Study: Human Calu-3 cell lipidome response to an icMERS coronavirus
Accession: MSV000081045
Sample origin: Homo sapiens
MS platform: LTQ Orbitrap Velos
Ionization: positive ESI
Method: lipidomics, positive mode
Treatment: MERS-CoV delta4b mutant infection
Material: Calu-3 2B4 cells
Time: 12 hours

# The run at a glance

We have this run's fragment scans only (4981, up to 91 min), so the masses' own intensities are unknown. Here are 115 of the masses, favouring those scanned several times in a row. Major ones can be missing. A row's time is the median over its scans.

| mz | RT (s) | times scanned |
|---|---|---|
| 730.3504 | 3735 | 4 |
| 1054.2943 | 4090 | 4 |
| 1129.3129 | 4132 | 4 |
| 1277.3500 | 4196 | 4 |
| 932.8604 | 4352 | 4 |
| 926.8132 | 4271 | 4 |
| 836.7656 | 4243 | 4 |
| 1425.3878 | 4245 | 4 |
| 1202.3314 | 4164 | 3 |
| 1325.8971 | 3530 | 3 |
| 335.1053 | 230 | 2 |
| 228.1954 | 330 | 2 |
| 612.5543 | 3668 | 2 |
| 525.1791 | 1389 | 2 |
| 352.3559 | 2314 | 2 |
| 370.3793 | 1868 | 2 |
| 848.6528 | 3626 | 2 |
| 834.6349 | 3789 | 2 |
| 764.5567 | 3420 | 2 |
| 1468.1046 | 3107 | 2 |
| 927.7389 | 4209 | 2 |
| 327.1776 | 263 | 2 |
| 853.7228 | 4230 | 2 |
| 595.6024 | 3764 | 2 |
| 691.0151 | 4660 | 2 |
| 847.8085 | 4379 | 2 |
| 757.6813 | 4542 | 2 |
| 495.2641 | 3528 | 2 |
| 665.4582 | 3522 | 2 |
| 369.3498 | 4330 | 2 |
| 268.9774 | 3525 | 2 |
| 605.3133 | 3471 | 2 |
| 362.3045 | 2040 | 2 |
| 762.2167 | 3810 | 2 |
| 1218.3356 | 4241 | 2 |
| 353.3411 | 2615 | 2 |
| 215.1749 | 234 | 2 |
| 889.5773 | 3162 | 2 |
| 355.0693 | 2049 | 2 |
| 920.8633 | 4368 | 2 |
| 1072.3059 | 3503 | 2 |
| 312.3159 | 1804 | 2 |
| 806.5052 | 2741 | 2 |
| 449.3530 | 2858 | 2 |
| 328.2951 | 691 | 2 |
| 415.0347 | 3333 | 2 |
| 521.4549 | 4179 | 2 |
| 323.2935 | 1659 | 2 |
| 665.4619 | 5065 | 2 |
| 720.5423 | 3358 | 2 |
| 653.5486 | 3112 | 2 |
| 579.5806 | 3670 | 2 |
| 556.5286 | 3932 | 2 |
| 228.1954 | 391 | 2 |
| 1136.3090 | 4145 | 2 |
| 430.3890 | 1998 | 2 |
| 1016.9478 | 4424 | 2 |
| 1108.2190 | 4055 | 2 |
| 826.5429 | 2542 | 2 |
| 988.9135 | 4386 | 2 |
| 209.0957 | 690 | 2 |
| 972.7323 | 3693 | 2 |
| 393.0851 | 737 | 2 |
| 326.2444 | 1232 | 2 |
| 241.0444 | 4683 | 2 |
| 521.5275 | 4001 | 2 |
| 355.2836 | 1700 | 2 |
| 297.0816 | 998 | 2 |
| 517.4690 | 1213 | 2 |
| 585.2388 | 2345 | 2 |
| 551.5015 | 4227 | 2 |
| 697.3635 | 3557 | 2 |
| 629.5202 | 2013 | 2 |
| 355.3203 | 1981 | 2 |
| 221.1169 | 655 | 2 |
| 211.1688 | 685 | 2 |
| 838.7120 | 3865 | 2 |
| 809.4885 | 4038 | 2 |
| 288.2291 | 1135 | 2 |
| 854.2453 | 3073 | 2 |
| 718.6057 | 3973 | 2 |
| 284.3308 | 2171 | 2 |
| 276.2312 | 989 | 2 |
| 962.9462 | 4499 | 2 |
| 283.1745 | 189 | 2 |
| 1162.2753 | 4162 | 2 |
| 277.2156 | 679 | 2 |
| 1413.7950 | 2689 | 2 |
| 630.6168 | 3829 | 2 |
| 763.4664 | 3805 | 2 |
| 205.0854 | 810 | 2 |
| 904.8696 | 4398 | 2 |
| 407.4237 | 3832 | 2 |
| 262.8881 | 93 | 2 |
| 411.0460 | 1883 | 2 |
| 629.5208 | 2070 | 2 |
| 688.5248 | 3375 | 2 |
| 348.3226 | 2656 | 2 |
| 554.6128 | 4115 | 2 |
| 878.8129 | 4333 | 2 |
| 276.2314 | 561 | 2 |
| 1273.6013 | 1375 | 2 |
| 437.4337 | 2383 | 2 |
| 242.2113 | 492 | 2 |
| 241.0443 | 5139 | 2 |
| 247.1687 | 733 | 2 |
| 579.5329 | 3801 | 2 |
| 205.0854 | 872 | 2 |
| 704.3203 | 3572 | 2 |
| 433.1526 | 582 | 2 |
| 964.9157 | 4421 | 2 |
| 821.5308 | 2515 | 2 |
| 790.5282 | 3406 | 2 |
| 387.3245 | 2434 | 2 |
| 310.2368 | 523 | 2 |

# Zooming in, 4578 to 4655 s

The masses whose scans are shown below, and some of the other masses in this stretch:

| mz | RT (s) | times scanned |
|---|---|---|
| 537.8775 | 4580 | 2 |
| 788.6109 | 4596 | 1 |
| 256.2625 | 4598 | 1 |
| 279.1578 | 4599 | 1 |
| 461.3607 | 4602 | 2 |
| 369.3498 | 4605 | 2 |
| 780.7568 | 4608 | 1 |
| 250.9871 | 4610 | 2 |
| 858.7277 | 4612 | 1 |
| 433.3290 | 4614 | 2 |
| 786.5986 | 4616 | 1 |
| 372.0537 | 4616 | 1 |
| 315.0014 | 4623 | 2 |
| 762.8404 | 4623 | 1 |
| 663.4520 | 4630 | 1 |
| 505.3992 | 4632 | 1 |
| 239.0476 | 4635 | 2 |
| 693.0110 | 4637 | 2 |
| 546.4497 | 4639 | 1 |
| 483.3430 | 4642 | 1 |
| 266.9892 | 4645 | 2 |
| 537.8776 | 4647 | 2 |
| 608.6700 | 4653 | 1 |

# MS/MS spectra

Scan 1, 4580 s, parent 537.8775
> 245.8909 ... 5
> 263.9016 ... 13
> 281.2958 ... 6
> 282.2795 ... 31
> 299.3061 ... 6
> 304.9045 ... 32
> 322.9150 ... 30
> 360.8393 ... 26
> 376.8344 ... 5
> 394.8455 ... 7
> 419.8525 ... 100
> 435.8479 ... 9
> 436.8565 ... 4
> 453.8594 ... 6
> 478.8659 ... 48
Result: Reads as inorganic or metal-containing ion.

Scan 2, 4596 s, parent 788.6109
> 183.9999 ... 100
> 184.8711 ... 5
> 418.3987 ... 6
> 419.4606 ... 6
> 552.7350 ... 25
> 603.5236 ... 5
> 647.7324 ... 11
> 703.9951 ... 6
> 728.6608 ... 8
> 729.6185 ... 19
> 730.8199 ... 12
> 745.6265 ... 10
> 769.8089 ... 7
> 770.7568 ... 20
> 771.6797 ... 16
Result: Tentatively the lipid PC 36:1 (C44H86NO8P, [M+H]+). A better scan would help confirm this.
Annotated peaks: 183.9999 = C3H7NO6P+; 419.4606 = C30H59+; 729.6185 = C43H86O6P+ loss of CHNO2

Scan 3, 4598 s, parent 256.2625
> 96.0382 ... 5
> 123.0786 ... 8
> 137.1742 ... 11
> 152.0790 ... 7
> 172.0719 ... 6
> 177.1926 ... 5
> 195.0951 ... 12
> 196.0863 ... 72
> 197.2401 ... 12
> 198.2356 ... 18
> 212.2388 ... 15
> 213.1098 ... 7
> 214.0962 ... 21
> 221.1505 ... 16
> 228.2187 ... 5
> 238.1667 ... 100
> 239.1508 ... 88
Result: Best ion formula, uncertain: C16H34NO+. A better scan would help confirm this. Some main peaks are unassigned, so the spectrum may be mixed.

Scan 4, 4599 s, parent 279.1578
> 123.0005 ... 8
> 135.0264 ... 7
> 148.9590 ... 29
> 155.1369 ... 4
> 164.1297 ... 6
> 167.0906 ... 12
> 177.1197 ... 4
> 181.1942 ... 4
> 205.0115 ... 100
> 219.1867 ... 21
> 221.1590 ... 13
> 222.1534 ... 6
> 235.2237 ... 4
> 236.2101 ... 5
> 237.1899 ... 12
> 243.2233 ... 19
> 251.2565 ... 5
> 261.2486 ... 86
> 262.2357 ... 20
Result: The ion is C16H23O4+. A better scan would help confirm this. Some main peaks are unassigned, so the spectrum may be mixed.

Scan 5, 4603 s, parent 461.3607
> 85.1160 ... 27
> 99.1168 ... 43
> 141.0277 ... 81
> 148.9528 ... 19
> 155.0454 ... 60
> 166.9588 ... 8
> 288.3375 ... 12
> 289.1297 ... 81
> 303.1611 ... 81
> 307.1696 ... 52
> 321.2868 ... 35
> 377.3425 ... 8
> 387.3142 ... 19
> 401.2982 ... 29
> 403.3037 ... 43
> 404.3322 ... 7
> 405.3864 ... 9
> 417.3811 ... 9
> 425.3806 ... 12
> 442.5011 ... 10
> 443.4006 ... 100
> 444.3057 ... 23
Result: Best ion formula, uncertain: C29H49O4+. A better scan would help confirm this. Some main peaks are unassigned, so the spectrum may be mixed.

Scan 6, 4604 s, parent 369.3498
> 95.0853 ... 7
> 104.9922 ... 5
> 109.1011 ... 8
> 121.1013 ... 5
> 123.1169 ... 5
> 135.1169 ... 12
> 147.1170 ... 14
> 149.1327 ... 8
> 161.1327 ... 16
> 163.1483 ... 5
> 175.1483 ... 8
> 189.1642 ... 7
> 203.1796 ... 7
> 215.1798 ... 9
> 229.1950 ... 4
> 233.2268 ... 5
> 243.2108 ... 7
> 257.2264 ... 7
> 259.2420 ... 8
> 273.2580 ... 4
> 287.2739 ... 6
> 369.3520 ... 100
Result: The ion is C27H45+. Likely class: Steroids and steroid derivatives.
Annotated peaks: 95.0853 = C7H11+; 109.1011 = C8H13+; 121.1013 = C9H13+; 123.1169 = C9H15+; 135.1169 = C10H15+; 147.1170 = C11H15+; 149.1327 = C11H17+; 161.1327 = C12H17+; 163.1483 = C12H19+; 175.1483 = C13H19+; 189.1642 = C14H21+; 203.1796 = C15H23+; 215.1798 = C16H23+; 229.1950 = C17H25+; 233.2268 = C17H29+; 243.2108 = C18H27+; 257.2264 = C19H29+; 259.2420 = C19H31+; 273.2580 = C20H33+ loss of C7H12; 287.2739 = C21H35+ loss of C6H10; 369.3520 = C27H45+ precursor

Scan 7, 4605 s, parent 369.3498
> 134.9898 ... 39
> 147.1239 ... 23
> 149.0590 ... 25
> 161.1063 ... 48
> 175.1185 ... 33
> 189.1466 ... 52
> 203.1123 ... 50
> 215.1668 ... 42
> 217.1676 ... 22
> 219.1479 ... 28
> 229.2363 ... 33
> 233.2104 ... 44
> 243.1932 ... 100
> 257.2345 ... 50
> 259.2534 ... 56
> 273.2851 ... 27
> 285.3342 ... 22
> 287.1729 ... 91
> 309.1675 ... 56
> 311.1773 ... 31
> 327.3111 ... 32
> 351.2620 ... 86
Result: The ion is C27H45+. A better scan would help confirm this. Some main peaks are unassigned, so the spectrum may be mixed.

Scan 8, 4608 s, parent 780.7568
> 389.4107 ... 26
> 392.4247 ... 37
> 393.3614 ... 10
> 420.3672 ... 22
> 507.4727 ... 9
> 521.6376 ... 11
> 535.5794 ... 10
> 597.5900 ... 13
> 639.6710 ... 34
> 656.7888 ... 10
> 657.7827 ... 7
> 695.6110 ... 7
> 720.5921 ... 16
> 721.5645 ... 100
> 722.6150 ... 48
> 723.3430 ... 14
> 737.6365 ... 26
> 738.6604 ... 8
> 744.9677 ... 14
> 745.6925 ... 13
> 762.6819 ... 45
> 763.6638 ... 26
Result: Best ion formula, uncertain: C53H98NO2+. Some main peaks are unassigned, so the spectrum may be mixed.

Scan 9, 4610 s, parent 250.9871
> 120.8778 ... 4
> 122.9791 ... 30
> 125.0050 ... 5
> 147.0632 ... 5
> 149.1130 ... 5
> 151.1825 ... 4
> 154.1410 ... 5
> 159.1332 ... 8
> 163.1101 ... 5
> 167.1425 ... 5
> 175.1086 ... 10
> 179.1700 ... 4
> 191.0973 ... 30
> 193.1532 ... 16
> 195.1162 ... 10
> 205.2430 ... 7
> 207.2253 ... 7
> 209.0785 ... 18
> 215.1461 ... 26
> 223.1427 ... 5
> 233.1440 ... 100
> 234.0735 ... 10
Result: Reads as inorganic or metal-containing ion. A better scan would help confirm this.

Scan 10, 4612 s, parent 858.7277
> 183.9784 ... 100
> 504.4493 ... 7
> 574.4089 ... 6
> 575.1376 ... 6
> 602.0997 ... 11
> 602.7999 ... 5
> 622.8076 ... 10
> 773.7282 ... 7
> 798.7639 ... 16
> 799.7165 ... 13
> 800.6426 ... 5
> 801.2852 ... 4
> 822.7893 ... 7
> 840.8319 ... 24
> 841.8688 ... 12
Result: Best ion formula, uncertain: C50H101NO7P+. Another ion of the same compound would help confirm this.

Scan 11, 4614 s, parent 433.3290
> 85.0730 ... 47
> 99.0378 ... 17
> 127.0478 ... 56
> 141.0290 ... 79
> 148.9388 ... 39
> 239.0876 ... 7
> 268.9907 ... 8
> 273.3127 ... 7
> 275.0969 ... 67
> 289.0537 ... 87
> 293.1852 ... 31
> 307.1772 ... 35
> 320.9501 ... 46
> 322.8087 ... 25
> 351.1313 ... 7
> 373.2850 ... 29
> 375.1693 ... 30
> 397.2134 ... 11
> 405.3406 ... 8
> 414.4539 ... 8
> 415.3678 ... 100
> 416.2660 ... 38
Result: Best ion formula, uncertain: C27H45O4+. A better scan would help confirm this. Some main peaks are unassigned, so the spectrum may be mixed.

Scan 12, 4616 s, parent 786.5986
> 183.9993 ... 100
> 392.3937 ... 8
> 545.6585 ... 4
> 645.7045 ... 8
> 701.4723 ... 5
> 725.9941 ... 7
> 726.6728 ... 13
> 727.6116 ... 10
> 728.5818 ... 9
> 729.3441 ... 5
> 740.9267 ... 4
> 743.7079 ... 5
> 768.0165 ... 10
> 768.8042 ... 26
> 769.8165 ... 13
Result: Best ion formula, uncertain: C44H85NO8P+.

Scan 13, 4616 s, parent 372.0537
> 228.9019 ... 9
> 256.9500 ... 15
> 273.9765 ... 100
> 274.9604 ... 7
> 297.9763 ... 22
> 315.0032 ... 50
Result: Reads as inorganic or metal-containing ion.

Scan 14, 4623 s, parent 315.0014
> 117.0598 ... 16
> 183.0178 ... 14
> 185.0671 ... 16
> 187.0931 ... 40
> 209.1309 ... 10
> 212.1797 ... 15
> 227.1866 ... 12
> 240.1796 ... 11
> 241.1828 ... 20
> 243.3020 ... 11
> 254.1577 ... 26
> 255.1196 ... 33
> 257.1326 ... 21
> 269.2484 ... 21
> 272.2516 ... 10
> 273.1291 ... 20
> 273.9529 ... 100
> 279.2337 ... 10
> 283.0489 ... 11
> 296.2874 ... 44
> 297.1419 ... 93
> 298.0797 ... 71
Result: Reads as inorganic or metal-containing ion. A better scan would help confirm this.

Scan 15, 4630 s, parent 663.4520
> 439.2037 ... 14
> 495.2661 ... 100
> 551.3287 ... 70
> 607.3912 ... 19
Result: Tentatively Tris(2,4-di-tert-butylphenyl)phosphate, CC(C)(C)c1ccc(OP(=O)(Oc2ccc(C(C)(C)C)cc2C(C)(C)C)Oc2ccc(C(C)(C)C)cc2C(C)(C)C)c(C(C)(C)C)c1 (C42H63O4P, [M+H]+).
Annotated peaks: 439.2037 = C26H32O4P+; 495.2661 = C30H40O4P+; 551.3287 = C34H48O4P+; 607.3912 = C38H56O4P+ loss of C4H8
Ranked candidates for C42H63O4P [M+H]+: Tris(2,4-di-tert-butylphenyl)phosphate, CC(C)(C)c1ccc(OP(=O)(Oc2ccc(C(C)(C)C)cc2C(C)(C)C)Oc2ccc(C(C)(C)C)cc2C(C)(C)C)c(C(C)(C)C)c1 (0.54); tris(3,5-ditert-butylphenyl) phosphate, CC(C)(C)c1cc(OP(=O)(Oc2cc(C(C)(C)C)cc(C(C)(C)C)c2)Oc2cc(C(C)(C)C)cc(C(C)(C)C)c2)cc(C(C)(C)C)c1 (0.04); none of these (0.42)

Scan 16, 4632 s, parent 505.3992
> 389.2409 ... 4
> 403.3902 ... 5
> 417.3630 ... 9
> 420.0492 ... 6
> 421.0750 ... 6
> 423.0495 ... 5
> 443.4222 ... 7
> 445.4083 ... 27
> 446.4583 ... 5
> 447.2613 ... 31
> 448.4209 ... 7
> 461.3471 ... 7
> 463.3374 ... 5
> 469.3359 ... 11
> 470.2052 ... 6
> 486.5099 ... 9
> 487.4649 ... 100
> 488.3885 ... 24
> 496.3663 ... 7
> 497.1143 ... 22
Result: Best ion formula, uncertain: C30H53N2O4+. A better scan would help confirm this. Some main peaks are unassigned, so the spectrum may be mixed.

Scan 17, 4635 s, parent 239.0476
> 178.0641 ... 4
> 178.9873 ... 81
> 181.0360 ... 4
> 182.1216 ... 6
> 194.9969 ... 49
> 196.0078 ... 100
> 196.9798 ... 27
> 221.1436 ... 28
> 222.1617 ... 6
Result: Reads as inorganic or metal-containing ion. A better scan would help confirm this.

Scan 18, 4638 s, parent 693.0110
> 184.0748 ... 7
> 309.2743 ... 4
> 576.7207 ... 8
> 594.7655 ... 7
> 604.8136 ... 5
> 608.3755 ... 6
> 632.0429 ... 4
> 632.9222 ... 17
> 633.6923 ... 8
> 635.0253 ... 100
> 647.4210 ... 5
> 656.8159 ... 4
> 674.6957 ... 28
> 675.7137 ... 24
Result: Reads as inorganic or metal-containing ion. A better scan would help confirm this.

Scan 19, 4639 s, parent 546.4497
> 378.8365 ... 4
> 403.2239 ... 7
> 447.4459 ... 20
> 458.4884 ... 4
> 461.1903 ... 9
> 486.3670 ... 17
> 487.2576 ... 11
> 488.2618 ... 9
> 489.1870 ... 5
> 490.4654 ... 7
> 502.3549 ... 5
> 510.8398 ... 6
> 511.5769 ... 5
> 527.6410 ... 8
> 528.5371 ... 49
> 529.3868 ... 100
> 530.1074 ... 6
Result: Best ion formula, uncertain: C34H60NO4+. A better scan would help confirm this. Some main peaks are unassigned, so the spectrum may be mixed.

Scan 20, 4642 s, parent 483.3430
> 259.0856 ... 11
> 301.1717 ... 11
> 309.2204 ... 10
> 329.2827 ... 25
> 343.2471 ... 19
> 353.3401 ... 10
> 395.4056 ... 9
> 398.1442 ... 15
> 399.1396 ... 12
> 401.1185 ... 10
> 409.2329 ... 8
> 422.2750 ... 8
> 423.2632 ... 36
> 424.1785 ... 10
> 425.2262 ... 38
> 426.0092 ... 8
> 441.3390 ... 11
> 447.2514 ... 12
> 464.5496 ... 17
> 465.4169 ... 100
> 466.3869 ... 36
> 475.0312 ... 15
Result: Best ion formula, uncertain: C29H48NaO4+. Another ion of the same compound would help confirm this.

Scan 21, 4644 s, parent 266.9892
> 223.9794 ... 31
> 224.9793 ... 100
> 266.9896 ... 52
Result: Reads as inorganic or metal-containing ion.

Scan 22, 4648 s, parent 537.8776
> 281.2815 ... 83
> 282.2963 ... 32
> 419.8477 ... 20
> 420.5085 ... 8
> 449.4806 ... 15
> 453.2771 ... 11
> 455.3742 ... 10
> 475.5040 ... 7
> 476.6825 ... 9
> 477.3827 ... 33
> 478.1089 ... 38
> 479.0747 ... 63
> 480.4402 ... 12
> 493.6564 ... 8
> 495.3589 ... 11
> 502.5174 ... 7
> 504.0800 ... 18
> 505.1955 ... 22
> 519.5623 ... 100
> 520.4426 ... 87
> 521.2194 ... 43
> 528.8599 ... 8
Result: Reads as inorganic or metal-containing ion. A better scan would help confirm this.

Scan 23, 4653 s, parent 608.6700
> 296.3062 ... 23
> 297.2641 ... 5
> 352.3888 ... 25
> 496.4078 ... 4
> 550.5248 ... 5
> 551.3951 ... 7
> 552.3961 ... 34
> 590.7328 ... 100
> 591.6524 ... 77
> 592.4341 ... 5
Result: Best ion formula, uncertain: C41H86NO+. A better scan would help confirm this.

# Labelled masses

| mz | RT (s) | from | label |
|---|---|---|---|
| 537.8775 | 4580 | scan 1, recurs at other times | probably an inorganic or metal-containing ion (perhaps background, or a peak's tail) |
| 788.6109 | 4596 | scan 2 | tentatively PC 36:1, C44H86NO8P [M+H]+ |
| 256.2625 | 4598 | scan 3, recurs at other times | tentatively C16H34NO+ (the spectrum may be mixed) (perhaps background, or a peak's tail) |
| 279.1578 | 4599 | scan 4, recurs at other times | probably C16H23O4+ (the spectrum may be mixed) (perhaps background, or a peak's tail) |
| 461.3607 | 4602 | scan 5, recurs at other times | tentatively C29H49O4+ (the spectrum may be mixed) (perhaps background, or a peak's tail) |
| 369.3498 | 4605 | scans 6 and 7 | C27H45+ |
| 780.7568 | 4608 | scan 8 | tentatively C53H98NO2+ (the spectrum may be mixed) |
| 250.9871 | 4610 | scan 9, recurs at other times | probably an inorganic or metal-containing ion (perhaps background, or a peak's tail) |
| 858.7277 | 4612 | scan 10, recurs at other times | tentatively C50H101NO7P+ (perhaps background, or a peak's tail) |
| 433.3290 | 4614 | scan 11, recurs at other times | tentatively C27H45O4+ (the spectrum may be mixed) (perhaps background, or a peak's tail) |
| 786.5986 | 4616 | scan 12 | tentatively C44H85NO8P+ |
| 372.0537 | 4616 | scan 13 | probably an inorganic or metal-containing ion |
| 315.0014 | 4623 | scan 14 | probably an inorganic or metal-containing ion |
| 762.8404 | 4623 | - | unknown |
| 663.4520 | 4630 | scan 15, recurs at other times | tentatively Tris(2,4-di-tert-butylphenyl)phosphate, C42H63O4P [M+H]+, usually a lab contaminant (perhaps background, or a peak's tail) |
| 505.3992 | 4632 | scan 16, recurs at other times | tentatively C30H53N2O4+ (the spectrum may be mixed) (perhaps background, or a peak's tail) |
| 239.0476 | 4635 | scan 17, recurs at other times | probably an inorganic or metal-containing ion (perhaps background, or a peak's tail) |
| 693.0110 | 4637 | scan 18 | probably an inorganic or metal-containing ion |
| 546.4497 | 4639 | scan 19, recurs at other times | tentatively C34H60NO4+ (the spectrum may be mixed) (perhaps background, or a peak's tail) |
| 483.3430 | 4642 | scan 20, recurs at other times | tentatively C29H48NaO4+ (perhaps background, or a peak's tail) |
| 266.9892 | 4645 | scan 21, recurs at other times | probably an inorganic or metal-containing ion (perhaps background, or a peak's tail) |
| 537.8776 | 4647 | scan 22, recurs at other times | probably an inorganic or metal-containing ion (perhaps background, or a peak's tail) |
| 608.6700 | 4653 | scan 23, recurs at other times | tentatively C41H86NO+ (perhaps background, or a peak's tail) |